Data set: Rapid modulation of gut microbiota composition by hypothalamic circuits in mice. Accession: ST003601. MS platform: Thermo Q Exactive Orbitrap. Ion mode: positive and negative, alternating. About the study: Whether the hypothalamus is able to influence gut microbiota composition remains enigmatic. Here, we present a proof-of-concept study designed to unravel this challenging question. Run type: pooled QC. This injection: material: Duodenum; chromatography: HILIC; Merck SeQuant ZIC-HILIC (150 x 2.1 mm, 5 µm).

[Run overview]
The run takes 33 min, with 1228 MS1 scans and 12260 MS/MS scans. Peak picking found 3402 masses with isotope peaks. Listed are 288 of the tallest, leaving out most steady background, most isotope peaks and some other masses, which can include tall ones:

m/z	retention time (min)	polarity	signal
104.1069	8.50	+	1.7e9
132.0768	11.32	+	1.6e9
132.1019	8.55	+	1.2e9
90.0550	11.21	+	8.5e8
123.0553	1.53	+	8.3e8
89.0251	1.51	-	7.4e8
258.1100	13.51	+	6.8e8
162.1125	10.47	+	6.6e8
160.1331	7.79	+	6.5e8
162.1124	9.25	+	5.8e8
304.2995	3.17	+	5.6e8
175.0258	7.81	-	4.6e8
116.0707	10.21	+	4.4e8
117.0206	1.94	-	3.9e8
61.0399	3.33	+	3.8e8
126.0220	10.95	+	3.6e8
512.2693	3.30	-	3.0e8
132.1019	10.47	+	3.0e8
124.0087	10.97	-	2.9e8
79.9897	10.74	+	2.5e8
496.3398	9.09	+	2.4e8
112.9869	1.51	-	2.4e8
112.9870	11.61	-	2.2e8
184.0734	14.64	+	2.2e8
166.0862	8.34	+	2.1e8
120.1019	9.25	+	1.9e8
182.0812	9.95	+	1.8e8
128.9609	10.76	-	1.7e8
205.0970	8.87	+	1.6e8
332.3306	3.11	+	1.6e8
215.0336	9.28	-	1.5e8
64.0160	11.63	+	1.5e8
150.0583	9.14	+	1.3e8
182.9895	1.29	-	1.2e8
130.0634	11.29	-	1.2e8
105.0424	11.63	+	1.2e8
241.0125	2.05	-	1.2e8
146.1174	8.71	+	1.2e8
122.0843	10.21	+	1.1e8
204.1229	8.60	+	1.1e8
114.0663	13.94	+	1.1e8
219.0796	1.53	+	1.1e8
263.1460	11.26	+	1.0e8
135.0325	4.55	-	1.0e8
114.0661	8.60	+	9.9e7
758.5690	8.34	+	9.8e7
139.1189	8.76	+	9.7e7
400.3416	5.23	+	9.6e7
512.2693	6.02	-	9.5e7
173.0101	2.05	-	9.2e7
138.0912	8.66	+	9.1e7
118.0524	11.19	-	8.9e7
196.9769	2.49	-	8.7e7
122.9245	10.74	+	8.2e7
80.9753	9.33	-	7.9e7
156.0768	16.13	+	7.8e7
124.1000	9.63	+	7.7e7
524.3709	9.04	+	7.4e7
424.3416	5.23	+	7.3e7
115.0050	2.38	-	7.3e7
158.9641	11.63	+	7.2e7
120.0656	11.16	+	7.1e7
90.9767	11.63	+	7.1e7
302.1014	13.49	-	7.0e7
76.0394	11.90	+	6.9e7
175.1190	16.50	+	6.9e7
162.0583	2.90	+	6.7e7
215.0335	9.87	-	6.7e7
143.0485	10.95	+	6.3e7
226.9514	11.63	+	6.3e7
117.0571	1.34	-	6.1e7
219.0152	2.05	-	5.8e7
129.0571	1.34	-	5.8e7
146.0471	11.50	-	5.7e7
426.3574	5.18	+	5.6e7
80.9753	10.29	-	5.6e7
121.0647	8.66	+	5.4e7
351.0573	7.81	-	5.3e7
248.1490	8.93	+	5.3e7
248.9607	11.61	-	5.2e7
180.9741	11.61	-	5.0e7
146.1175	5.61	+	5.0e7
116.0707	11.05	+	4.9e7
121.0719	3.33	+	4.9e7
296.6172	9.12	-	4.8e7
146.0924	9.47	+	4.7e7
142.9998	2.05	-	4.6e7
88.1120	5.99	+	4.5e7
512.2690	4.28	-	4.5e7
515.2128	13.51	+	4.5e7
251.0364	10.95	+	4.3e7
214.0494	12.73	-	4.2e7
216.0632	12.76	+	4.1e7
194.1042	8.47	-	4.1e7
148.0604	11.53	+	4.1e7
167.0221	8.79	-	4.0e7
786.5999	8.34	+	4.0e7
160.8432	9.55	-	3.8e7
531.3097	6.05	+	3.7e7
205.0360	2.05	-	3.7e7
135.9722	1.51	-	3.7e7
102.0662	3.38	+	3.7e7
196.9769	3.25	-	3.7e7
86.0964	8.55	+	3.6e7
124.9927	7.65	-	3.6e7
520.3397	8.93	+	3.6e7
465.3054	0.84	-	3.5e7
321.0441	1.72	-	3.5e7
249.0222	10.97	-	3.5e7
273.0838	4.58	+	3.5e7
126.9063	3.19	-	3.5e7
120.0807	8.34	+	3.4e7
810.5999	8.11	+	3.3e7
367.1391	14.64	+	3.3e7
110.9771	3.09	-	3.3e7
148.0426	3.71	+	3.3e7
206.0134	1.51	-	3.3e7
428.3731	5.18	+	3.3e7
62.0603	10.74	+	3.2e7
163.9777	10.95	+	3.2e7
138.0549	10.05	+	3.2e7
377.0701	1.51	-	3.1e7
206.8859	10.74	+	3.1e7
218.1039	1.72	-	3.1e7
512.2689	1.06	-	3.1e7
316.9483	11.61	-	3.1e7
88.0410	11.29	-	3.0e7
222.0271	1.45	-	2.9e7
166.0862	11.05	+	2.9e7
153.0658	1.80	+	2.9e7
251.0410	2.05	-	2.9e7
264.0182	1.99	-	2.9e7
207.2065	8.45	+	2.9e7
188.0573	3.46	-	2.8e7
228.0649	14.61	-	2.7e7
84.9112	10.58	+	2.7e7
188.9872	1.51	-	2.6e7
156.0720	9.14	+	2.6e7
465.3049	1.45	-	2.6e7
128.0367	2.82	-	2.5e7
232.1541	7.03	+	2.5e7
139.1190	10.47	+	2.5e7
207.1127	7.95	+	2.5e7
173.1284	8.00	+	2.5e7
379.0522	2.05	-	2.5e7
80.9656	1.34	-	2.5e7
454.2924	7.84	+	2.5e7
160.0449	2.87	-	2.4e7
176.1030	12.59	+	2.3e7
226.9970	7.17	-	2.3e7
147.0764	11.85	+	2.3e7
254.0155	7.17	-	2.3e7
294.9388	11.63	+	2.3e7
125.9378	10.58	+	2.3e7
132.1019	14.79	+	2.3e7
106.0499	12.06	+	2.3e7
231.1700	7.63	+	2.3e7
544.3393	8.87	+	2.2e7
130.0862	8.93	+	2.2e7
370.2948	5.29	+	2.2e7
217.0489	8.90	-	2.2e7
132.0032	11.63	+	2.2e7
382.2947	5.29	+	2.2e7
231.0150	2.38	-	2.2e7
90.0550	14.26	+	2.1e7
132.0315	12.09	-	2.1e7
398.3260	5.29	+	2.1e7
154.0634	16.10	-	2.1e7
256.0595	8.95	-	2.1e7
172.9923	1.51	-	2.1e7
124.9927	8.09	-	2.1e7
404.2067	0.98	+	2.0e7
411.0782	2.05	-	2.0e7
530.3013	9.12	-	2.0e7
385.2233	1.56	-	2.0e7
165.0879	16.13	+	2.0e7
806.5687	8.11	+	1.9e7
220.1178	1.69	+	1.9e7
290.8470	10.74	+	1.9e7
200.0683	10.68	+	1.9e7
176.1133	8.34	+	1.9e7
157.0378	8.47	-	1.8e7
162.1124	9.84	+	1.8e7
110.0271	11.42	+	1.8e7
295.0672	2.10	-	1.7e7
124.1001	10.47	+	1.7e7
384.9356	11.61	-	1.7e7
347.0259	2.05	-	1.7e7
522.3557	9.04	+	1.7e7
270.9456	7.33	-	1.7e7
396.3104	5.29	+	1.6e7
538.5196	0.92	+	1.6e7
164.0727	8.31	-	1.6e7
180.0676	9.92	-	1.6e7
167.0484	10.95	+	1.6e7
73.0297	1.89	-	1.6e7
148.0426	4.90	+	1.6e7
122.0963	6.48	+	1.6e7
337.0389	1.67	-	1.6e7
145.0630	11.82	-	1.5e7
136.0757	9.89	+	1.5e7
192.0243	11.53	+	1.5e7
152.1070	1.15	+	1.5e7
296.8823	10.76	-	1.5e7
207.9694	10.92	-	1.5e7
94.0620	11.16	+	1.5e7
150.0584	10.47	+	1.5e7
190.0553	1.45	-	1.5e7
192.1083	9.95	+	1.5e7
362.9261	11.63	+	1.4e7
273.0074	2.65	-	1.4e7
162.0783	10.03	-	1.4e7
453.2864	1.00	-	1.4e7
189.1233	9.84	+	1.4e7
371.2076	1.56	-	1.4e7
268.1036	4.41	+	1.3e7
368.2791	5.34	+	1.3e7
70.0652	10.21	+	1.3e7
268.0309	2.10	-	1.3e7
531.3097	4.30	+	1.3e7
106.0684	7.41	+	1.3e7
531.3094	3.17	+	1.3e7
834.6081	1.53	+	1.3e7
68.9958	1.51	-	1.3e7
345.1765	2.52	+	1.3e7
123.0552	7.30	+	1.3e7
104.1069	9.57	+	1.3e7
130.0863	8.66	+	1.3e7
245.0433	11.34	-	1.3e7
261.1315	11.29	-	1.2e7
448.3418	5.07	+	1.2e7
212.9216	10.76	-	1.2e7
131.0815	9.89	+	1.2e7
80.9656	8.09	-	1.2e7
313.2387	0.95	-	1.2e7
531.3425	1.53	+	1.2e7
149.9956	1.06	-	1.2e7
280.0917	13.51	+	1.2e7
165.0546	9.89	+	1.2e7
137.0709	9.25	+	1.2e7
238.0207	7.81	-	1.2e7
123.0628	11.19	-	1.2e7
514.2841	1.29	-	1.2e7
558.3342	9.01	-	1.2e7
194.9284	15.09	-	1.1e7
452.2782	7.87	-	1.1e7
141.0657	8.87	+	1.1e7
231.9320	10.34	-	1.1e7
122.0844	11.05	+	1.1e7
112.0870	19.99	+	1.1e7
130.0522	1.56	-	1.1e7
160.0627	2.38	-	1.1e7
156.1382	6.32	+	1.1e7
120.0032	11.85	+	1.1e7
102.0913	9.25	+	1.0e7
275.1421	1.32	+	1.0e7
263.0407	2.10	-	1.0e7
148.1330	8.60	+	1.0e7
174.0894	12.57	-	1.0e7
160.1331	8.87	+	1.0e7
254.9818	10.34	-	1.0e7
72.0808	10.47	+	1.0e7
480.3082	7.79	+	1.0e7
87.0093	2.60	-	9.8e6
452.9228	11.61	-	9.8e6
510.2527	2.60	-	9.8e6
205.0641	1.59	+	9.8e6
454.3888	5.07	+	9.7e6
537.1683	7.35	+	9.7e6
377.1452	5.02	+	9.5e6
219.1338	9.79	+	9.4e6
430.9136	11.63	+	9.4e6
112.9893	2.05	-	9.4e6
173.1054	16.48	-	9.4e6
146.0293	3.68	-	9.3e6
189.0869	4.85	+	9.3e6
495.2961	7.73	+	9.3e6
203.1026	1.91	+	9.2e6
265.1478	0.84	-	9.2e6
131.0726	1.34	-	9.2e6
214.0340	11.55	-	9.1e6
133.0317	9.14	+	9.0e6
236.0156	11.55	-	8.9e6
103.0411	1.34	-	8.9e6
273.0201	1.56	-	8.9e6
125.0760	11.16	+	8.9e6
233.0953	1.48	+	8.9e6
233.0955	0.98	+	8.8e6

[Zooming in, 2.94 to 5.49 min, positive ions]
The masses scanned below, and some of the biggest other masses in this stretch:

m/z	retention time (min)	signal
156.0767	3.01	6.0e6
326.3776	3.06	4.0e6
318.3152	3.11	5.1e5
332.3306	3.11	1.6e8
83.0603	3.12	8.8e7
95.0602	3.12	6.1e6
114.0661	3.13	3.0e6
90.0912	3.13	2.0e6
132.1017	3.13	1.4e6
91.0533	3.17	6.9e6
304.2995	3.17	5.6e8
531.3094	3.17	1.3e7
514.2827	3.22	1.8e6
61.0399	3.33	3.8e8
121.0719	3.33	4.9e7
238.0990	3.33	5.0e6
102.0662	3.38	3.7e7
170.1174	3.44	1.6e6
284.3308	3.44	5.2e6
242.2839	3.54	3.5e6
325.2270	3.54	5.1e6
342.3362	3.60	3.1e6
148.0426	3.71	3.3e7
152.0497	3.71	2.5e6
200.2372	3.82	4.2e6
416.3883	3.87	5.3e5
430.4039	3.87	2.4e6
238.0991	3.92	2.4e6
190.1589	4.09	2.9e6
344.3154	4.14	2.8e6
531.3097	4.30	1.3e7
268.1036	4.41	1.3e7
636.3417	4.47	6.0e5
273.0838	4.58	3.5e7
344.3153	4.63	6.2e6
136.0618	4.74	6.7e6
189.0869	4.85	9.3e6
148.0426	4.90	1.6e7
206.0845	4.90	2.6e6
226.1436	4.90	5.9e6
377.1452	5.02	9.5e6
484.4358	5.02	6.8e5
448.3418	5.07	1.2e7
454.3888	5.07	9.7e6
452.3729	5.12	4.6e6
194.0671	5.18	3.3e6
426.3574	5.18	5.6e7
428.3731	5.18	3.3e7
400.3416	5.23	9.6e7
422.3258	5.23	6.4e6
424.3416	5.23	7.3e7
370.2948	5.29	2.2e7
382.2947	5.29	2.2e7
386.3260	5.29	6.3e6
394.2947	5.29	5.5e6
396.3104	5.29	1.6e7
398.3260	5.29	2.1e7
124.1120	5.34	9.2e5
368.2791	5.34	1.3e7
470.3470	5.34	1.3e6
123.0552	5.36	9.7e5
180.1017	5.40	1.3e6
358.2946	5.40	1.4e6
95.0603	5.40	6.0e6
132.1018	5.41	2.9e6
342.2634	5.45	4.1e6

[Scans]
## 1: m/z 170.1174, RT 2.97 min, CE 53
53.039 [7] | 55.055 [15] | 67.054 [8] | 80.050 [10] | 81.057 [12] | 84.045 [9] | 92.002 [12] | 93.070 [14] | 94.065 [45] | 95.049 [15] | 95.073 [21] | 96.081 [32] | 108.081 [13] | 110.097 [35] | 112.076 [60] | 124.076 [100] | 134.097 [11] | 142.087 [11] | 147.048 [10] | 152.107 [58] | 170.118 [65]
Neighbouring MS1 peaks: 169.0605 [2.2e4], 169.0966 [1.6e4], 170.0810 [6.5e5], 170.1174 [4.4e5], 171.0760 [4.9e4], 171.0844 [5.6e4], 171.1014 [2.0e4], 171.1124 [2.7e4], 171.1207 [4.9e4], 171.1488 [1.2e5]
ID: Likely formula C9H15NO2 ([M+H]+, ion C9H16NO2+). The spectrum may be mixed.
Peak formulas, by exact mass: 53.039: C4H5+; 55.055: C4H7+; 67.054: C5H7+; 80.050: C5H6N+ (C4H10O2 lost); 84.045: C4H6NO+ (C5H10O lost); 93.070: C7H9+ (C2H7NO2 lost); 94.065: C6H8N+ (C3H8O2 lost); 95.049: C6H7O+ (C3H9NO lost); 96.081: C6H10N+ (C3H6O2 lost); 108.081: C7H10N+ (C2H6O2 lost); 110.097: C7H12N+ (C2H4O2 lost); 112.076: C6H10NO+ (C3H6O lost); 124.076: C7H10NO+ (C2H6O lost); 134.097: C9H12N+ (2 H2O lost); 142.087: C7H12NO2+ (C2H4 lost); 152.107: C9H14NO+ (H2O lost); 170.118: C9H16NO2+ precursor

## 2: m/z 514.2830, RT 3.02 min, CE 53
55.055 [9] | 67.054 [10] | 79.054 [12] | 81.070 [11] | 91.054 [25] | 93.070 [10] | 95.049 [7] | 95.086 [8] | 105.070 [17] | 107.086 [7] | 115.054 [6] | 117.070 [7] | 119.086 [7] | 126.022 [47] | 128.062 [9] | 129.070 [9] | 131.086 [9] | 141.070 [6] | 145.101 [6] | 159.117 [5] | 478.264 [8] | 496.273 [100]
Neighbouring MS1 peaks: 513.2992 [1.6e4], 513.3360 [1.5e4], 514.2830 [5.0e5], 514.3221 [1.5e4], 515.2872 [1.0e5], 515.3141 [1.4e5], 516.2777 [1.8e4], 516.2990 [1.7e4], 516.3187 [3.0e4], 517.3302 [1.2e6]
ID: Tentative composition C26H44NO7S+. Likely class: Steroids and steroid derivatives.
Peak formulas, by exact mass: 55.055: C4H7+; 67.054: C5H7+; 79.054: C6H7+; 81.070: C6H9+; 91.054: C7H7+; 93.070: C7H9+; 95.049: C6H7O+; 95.086: C7H11+; 105.070: C8H9+; 107.086: C8H11+; 115.054: C9H7+; 117.070: C9H9+; 119.086: C9H11+; 126.022: C2H8NO3S+; 129.070: C10H9+; 131.086: C10H11+; 141.070: C11H9+; 145.101: C11H13+; 159.117: C12H15+; 478.264: C26H40NO5S+ (2 H2O lost); 496.273: C26H42NO6S+ (H2O lost)

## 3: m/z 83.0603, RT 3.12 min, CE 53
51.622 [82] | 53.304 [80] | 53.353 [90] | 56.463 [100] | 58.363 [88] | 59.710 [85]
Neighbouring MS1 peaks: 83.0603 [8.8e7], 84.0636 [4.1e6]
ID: The ion is C4H7N2+. A better scan would help confirm this. Much of the strong signal is not assigned to this ion.

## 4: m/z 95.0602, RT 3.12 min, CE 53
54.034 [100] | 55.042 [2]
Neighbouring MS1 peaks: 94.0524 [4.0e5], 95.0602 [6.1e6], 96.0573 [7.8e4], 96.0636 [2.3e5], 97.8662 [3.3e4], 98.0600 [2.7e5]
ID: The ion is C5H7N2+.
Peak formulas, by exact mass: 54.034: C3H4N+ (C2H3N lost)

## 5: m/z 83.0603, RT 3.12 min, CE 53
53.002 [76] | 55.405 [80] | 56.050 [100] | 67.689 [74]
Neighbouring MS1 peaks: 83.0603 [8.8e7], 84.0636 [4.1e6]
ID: Likely formula C4H6N2 ([M+H]+, ion C4H7N2+). Much of the strong signal is not assigned to this ion.

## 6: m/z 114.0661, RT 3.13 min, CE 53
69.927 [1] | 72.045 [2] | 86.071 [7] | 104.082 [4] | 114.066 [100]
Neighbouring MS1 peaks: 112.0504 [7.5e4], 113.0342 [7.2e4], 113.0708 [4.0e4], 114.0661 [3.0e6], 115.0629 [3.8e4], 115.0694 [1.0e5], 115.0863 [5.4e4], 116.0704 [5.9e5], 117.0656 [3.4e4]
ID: Likely formula C4H7N3O ([M+H]+, ion C4H8N3O+).
Peak formulas, by exact mass: 72.045: C3H6NO+ (CH2N2 lost); 86.071: C3H8N3+ (CO lost); 114.066: C4H8N3O+ precursor
Ranked candidates for C4H7N3O [M+H]+: Creatinine, Cn1cc(O)nc1N, p=25%; not listed, p=75%

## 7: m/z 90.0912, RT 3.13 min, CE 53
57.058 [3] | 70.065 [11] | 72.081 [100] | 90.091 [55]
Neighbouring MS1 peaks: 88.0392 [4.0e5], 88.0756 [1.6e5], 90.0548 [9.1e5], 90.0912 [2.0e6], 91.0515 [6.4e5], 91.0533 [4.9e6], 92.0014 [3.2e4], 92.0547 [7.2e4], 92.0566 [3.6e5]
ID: Likely Dimethylethanolamine, CN(C)CCO (C4H11NO, [M+H]+). Likely class: Organonitrogen compounds.
Peak formulas, by exact mass: 72.081: C4H10N+ (H2O lost); 90.091: C4H12NO+ precursor
Ranked candidates for C4H11NO [M+H]+: Dimethylethanolamine, CN(C)CCO, p=77%; not listed, p=23%

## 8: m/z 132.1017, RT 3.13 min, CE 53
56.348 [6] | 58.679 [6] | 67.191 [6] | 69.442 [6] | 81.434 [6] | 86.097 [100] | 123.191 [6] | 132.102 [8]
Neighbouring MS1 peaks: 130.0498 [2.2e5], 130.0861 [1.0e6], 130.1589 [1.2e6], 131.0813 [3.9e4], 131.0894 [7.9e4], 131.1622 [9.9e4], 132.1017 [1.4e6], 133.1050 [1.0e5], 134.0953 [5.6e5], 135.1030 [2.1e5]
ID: Tentatively Leucine, CC(C)CC(N)C(=O)O or a related isomer (C6H13NO2, [M+H]+). Likely class: Carboxylic acids and derivatives. A better scan would help confirm this.
Peak formulas, by exact mass: 86.097: C5H12N+ (CH2O2 lost); 132.102: C6H14NO2+ precursor

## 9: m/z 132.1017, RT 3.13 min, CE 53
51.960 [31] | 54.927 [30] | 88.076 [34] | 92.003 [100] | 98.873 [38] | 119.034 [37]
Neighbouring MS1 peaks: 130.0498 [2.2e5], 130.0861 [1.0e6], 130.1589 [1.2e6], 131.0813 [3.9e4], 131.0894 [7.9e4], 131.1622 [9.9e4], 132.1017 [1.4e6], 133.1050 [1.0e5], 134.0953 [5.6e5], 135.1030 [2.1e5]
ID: The ion is C6H14NO2+. A better scan would help confirm this. Much of the strong signal is not assigned to this ion.

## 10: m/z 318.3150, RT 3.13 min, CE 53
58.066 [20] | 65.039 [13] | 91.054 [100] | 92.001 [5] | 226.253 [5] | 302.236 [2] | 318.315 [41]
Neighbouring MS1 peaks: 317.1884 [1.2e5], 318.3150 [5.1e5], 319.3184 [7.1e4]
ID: [M]+ of C22H40N; probably Benzalkonium, CCCCCCCCCCCCC[N+](C)(C)Cc1ccccc1 or a near isomer. Likely class: Benzene and substituted derivatives.
Peak formulas, by exact mass: 58.066: C3H8N+; 65.039: C5H5+; 91.054: C7H7+; 226.253: C15H32N+ (C7H8 lost); 318.315: C22H40N+ precursor

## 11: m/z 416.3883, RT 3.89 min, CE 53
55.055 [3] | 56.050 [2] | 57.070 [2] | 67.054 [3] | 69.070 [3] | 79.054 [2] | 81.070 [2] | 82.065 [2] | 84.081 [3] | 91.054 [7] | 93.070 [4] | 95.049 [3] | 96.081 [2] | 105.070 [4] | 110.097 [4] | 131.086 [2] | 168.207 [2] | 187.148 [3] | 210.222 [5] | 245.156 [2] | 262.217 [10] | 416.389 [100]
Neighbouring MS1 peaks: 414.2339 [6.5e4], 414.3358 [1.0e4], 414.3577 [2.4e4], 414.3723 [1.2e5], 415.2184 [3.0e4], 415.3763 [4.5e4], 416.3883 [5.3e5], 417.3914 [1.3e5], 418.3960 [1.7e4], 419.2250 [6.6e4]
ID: Best formula C28H49NO as [M+H]+; not identified further.
Peak formulas, by exact mass: 55.055: C4H7+; 56.050: C3H6N+; 57.070: C4H9+; 67.054: C5H7+; 69.070: C5H9+; 79.054: C6H7+; 81.070: C6H9+; 82.065: C5H8N+; 84.081: C5H10N+; 91.054: C7H7+; 93.070: C7H9+; 95.049: C6H7O+; 96.081: C6H10N+; 105.070: C8H9+; 110.097: C7H12N+; 131.086: C10H11+; 187.148: C14H19+; 210.222: C14H28N+; 262.217: C17H28NO+; 416.389: C28H50NO+ precursor

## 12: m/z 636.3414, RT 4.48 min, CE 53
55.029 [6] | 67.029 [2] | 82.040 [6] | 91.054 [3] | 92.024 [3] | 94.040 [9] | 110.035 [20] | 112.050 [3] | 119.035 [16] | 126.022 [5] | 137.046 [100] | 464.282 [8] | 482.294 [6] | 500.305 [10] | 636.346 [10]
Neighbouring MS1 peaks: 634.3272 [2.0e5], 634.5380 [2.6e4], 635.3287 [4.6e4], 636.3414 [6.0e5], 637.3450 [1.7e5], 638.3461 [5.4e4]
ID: Ion C32H43FN9O4+; neutral C32H42FN9O4, RDBE 16; structure open.
Peak formulas, by exact mass: 55.029: C2H3N2+; 82.040: C3H4N3+; 94.040: C4H4N3+; 110.035: C4H4N3O+; 119.035: C5H3N4+; 137.046: C5H5N4O+; 482.294: C27H37FN5O2+; 636.346: C32H43FN9O4+ precursor

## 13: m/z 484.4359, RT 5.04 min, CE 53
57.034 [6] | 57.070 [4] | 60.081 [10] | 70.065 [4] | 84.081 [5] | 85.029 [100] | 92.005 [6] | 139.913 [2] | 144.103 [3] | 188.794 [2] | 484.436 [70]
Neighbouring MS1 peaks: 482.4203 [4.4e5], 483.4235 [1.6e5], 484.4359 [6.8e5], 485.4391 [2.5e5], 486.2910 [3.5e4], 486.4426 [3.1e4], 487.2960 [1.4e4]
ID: The ion is C29H58NO4+. Likely class: Fatty Acyls.
Peak formulas, by exact mass: 57.034: C3H5O+; 57.070: C4H9+; 60.081: C3H10N+; 84.081: C5H10N+; 85.029: C4H5O2+; 484.436: C29H58NO4+ precursor

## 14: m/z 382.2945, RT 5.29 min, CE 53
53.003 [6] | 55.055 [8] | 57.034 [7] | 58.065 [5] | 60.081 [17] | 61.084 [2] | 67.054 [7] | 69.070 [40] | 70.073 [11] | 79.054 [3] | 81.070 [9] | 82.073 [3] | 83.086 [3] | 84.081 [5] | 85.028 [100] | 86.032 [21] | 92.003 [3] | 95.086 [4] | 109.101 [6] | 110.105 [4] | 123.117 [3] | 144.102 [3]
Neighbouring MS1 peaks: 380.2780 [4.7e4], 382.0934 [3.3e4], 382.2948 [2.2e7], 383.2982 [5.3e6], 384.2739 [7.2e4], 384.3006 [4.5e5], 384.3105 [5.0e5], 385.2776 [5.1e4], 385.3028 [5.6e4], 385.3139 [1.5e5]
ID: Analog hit: CAR 18:2 | [M+H]+ | delta -42.0470 | -C3H6. 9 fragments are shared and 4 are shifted. Likely C22H39NO4, observed as [M+H]+. The scaffold is a hypothesis.
Peak formulas, by exact mass: 55.055: C4H7+; 57.034: C3H5O+; 60.081: C3H10N+; 67.054: C5H7+; 69.070: C5H9+; 79.054: C6H7+; 81.070: C6H9+; 83.086: C6H11+; 85.028: C4H5O2+; 95.086: C7H11+; 109.101: C8H13+; 123.117: C9H15+; 144.102: C7H14NO2+

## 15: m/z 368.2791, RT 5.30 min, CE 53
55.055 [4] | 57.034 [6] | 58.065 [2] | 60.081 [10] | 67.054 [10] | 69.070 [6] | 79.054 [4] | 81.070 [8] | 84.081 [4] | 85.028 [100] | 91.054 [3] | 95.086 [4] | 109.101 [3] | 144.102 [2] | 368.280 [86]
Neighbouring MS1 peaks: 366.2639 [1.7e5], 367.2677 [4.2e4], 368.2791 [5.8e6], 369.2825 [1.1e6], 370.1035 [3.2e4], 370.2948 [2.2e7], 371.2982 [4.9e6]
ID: Fragments are those of a acylcarnitine. Mass fits CAR 14:2, C21H37NO4, as [M+H]+.
Peak formulas, by exact mass: 57.034: C3H5O+; 60.081: C3H10N+; 67.054: C5H7+; 69.070: C5H9+; 81.070: C6H9+; 84.081: C5H10N+; 85.028: C4H5O2+; 95.086: C7H11+; 368.280: C21H38NO4+ precursor

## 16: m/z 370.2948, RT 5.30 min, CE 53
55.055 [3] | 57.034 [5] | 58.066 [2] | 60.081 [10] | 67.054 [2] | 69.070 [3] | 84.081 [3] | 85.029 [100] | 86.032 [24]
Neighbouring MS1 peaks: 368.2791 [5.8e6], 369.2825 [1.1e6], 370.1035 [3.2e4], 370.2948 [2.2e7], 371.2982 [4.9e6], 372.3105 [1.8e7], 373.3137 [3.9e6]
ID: The ion is C21H40NO4+. Likely class: Fatty Acyls.
Peak formulas, by exact mass: 57.034: C3H5O+; 60.081: C3H10N+; 85.029: C4H5O2+

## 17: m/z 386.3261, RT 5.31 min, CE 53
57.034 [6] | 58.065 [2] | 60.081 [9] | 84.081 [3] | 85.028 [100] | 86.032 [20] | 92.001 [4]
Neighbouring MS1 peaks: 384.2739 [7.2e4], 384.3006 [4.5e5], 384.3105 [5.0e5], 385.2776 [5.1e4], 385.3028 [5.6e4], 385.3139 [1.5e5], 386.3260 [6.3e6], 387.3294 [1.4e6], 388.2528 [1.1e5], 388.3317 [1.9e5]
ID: The ion is C22H44NO4+. Likely class: Fatty Acyls.
Peak formulas, by exact mass: 57.034: C3H5O+; 60.081: C3H10N+; 85.028: C4H5O2+

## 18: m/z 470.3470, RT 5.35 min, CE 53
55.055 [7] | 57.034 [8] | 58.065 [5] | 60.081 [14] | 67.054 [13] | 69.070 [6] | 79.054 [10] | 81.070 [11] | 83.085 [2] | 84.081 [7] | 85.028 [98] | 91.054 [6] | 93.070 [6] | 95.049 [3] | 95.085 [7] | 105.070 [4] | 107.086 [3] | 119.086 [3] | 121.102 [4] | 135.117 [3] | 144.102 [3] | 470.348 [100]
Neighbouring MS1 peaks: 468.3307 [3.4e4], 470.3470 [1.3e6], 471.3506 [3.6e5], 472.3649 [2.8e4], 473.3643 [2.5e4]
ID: [M+H]+ of CAR 19:2;O2, C26H47NO6 (rule-based lipid annotation).
Peak formulas, by exact mass: 55.055: C4H7+; 57.034: C3H5O+; 58.065: C3H8N+; 60.081: C3H10N+; 67.054: C5H7+; 69.070: C5H9+; 79.054: C6H7+; 81.070: C6H9+; 84.081: C5H10N+; 85.028: C4H5O2+; 91.054: C7H7+; 93.070: C7H9+; 95.085: C7H11+; 105.070: C8H9+; 121.102: C9H13+; 470.348: C26H48NO6+ precursor

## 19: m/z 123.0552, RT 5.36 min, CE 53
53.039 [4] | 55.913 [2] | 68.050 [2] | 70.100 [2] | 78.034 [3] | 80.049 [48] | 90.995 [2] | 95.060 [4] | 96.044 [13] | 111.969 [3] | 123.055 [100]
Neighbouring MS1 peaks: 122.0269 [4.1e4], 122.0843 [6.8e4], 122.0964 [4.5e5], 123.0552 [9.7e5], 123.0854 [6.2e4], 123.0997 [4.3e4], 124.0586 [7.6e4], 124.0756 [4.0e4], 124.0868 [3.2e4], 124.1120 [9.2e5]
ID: [M+H]+ of Nicotinamide (C6H6N2O); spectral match. c1ccc(C(N)=O)cn1. Compound class: Pyridines and derivatives.
Peak formulas, by exact mass: 53.039: C4H5+ (C2H2N2O lost); 68.050: C4H6N+ (C2HNO lost); 78.034: C5H4N+ (CH3NO lost); 80.049: C5H6N+ (HNCO lost); 96.044: C5H6NO+ (HCN lost); 123.055: C6H7N2O+ precursor

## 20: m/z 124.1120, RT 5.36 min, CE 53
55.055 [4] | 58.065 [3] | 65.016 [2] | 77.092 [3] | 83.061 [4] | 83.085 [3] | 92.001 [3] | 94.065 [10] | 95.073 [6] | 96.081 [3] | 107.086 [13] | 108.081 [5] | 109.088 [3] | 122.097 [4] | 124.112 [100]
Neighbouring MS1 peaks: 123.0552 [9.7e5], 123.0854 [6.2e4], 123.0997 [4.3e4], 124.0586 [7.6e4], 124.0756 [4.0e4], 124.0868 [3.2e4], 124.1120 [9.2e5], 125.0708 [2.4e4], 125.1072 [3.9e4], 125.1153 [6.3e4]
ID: Likely formula C8H13N ([M+H]+, ion C8H14N+).
Peak formulas, by exact mass: 55.055: C4H7+ (C4H7N lost); 58.065: C3H8N+ (C5H6 lost); 83.085: C6H11+ (C2H3N lost); 94.065: C6H8N+ (C2H6 lost); 96.081: C6H10N+ (C2H4 lost); 107.086: C8H11+ (NH3 lost); 108.081: C7H10N+ (CH4 lost); 124.112: C8H14N+ precursor
Ranked candidates for C8H13N [M+H]+: 2,4,6-trimethyl-1,4-dihydropyridine, CC1=CC(C)C=C(C)N1, p=7%; 3-ethyl-2,4-dimethyl-1H-pyrrole, CCc1c(C)c[nH]c1C, p=4%; not listed, p=89%

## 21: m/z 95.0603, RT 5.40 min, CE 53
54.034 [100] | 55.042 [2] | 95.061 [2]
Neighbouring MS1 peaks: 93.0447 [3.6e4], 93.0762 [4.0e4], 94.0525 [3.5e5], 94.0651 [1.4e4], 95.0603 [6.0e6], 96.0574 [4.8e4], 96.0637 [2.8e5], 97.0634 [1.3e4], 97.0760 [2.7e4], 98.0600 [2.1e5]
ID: The ion is C5H7N2+.
Peak formulas, by exact mass: 54.034: C3H4N+ (C2H3N lost); 95.061: C5H7N2+ precursor

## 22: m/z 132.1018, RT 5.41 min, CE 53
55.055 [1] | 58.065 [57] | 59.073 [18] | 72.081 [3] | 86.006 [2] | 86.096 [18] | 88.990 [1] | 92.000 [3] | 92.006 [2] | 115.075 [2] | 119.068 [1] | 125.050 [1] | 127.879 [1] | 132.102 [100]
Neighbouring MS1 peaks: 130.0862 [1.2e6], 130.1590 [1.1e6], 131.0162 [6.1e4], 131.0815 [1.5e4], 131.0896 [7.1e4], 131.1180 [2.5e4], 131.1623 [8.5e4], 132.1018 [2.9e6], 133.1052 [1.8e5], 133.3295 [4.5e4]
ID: The ion is C6H14NO2+.
Peak formulas, by exact mass: 58.065: C3H8N+ (C3H6O2 lost); 72.081: C4H10N+ (C2H4O2 lost); 86.096: C5H12N+ (CH2O2 lost); 132.102: C6H14NO2+ precursor
Ranked candidates for C6H13NO2 [M+H]+: Alanine betaine, CC(C(=O)[O-])[N+](C)(C)C, p=27%; not listed, p=73%

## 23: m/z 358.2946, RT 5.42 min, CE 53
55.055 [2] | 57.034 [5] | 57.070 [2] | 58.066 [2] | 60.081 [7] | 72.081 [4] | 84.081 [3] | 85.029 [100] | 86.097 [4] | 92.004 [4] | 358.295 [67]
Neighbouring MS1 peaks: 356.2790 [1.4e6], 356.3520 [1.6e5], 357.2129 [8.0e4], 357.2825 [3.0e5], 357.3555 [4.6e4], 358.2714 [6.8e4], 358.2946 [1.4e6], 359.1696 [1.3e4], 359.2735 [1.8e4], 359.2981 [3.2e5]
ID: The ion is C20H40NO4+. Likely class: Fatty Acyls.
Peak formulas, by exact mass: 57.034: C3H5O+; 60.081: C3H10N+; 72.081: C4H10N+; 85.029: C4H5O2+; 86.097: C5H12N+; 358.295: C20H40NO4+ precursor

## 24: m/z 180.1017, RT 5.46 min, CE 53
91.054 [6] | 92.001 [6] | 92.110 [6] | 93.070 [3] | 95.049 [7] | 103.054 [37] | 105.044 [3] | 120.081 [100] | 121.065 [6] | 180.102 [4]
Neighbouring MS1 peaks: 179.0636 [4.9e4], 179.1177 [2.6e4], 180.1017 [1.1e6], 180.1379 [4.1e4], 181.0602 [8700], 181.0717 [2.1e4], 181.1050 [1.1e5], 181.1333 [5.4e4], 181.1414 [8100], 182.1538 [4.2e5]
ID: Likely formula C10H13NO2 ([M+H]+, ion C10H14NO2+).
Peak formulas, by exact mass: 91.054: C7H7+ (C3H7NO2 lost); 95.049: C6H7O+ (C4H7NO lost); 103.054: C8H7+ (C2H7NO2 lost); 120.081: C8H10N+ (C2H4O2 lost); 121.065: C8H9O+ (C2H5NO lost); 180.102: C10H14NO2+ precursor
Ranked candidates for C10H13NO2 [M+H]+: Methyl l-phenylalaninate, COC(=O)C(N)Cc1ccccc1, p=38%; not listed, p=62%

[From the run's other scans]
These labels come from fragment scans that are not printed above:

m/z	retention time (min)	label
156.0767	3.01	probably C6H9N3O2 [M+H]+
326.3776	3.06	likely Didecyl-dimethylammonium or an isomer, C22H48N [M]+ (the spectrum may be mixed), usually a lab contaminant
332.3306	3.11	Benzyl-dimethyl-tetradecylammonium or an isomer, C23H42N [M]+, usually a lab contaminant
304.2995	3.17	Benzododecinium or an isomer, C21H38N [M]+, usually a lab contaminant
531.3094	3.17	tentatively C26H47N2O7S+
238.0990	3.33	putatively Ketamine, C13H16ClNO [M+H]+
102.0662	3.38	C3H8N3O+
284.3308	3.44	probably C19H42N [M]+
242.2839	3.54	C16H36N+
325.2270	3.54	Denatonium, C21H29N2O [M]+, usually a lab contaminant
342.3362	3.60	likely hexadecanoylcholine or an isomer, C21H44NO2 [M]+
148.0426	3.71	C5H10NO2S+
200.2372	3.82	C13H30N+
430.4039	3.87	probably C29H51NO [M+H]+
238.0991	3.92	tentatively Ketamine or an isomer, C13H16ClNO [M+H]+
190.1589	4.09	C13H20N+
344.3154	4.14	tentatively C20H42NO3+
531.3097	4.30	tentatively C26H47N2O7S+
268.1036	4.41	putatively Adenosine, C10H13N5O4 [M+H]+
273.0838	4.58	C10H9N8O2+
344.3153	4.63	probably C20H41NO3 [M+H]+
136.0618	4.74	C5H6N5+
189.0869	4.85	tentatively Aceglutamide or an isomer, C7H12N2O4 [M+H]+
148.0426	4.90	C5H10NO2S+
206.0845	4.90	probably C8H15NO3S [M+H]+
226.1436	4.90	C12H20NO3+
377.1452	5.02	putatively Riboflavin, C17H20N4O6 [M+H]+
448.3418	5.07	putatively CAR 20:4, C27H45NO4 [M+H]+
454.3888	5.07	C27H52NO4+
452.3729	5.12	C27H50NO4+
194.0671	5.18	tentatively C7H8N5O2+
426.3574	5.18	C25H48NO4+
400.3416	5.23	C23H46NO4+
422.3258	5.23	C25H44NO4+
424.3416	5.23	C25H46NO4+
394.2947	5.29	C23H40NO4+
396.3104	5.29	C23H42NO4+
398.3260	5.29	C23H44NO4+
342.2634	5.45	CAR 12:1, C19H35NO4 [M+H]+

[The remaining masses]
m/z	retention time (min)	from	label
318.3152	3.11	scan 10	likely Benzalkonium or an isomer, C22H40N [M]+, usually a lab contaminant
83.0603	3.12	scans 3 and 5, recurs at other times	probably C4H6N2 [M+H]+ (the spectrum may be mixed) (perhaps background, or a peak's tail)
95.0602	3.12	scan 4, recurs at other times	C5H7N2+ (perhaps background, or a peak's tail)
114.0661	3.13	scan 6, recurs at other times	probably C4H7N3O [M+H]+ (perhaps background, or a peak's tail)
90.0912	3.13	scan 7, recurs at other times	likely Dimethylethanolamine, C4H11NO [M+H]+ (perhaps background, or a peak's tail)
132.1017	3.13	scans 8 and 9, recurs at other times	tentatively Leucine or an isomer, C6H13NO2 [M+H]+ (perhaps background, or a peak's tail)
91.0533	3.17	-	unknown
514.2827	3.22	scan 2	tentatively C26H44NO7S+
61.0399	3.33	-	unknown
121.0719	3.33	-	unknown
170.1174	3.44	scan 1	probably C9H15NO2 [M+H]+ (the spectrum may be mixed)
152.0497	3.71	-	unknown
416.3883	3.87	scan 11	probably C28H49NO [M+H]+
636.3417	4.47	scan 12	C32H43FN9O4+
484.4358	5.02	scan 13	C29H58NO4+
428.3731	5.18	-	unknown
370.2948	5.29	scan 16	C21H40NO4+
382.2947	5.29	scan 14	probably C22H39NO4 [M+H]+
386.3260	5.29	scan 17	C22H44NO4+
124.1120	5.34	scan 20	probably C8H13N [M+H]+
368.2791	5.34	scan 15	CAR 14:2, C21H37NO4 [M+H]+
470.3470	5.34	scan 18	CAR 19:2;O2, C26H47NO6 [M+H]+
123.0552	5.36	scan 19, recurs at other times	putatively Nicotinamide, C6H6N2O [M+H]+ (perhaps background, or a peak's tail)
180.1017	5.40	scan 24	probably C10H13NO2 [M+H]+
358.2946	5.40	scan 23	C20H40NO4+
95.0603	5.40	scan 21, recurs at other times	C5H7N2+ (perhaps background, or a peak's tail)
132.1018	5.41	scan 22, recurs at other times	C6H14NO2+ (perhaps background, or a peak's tail)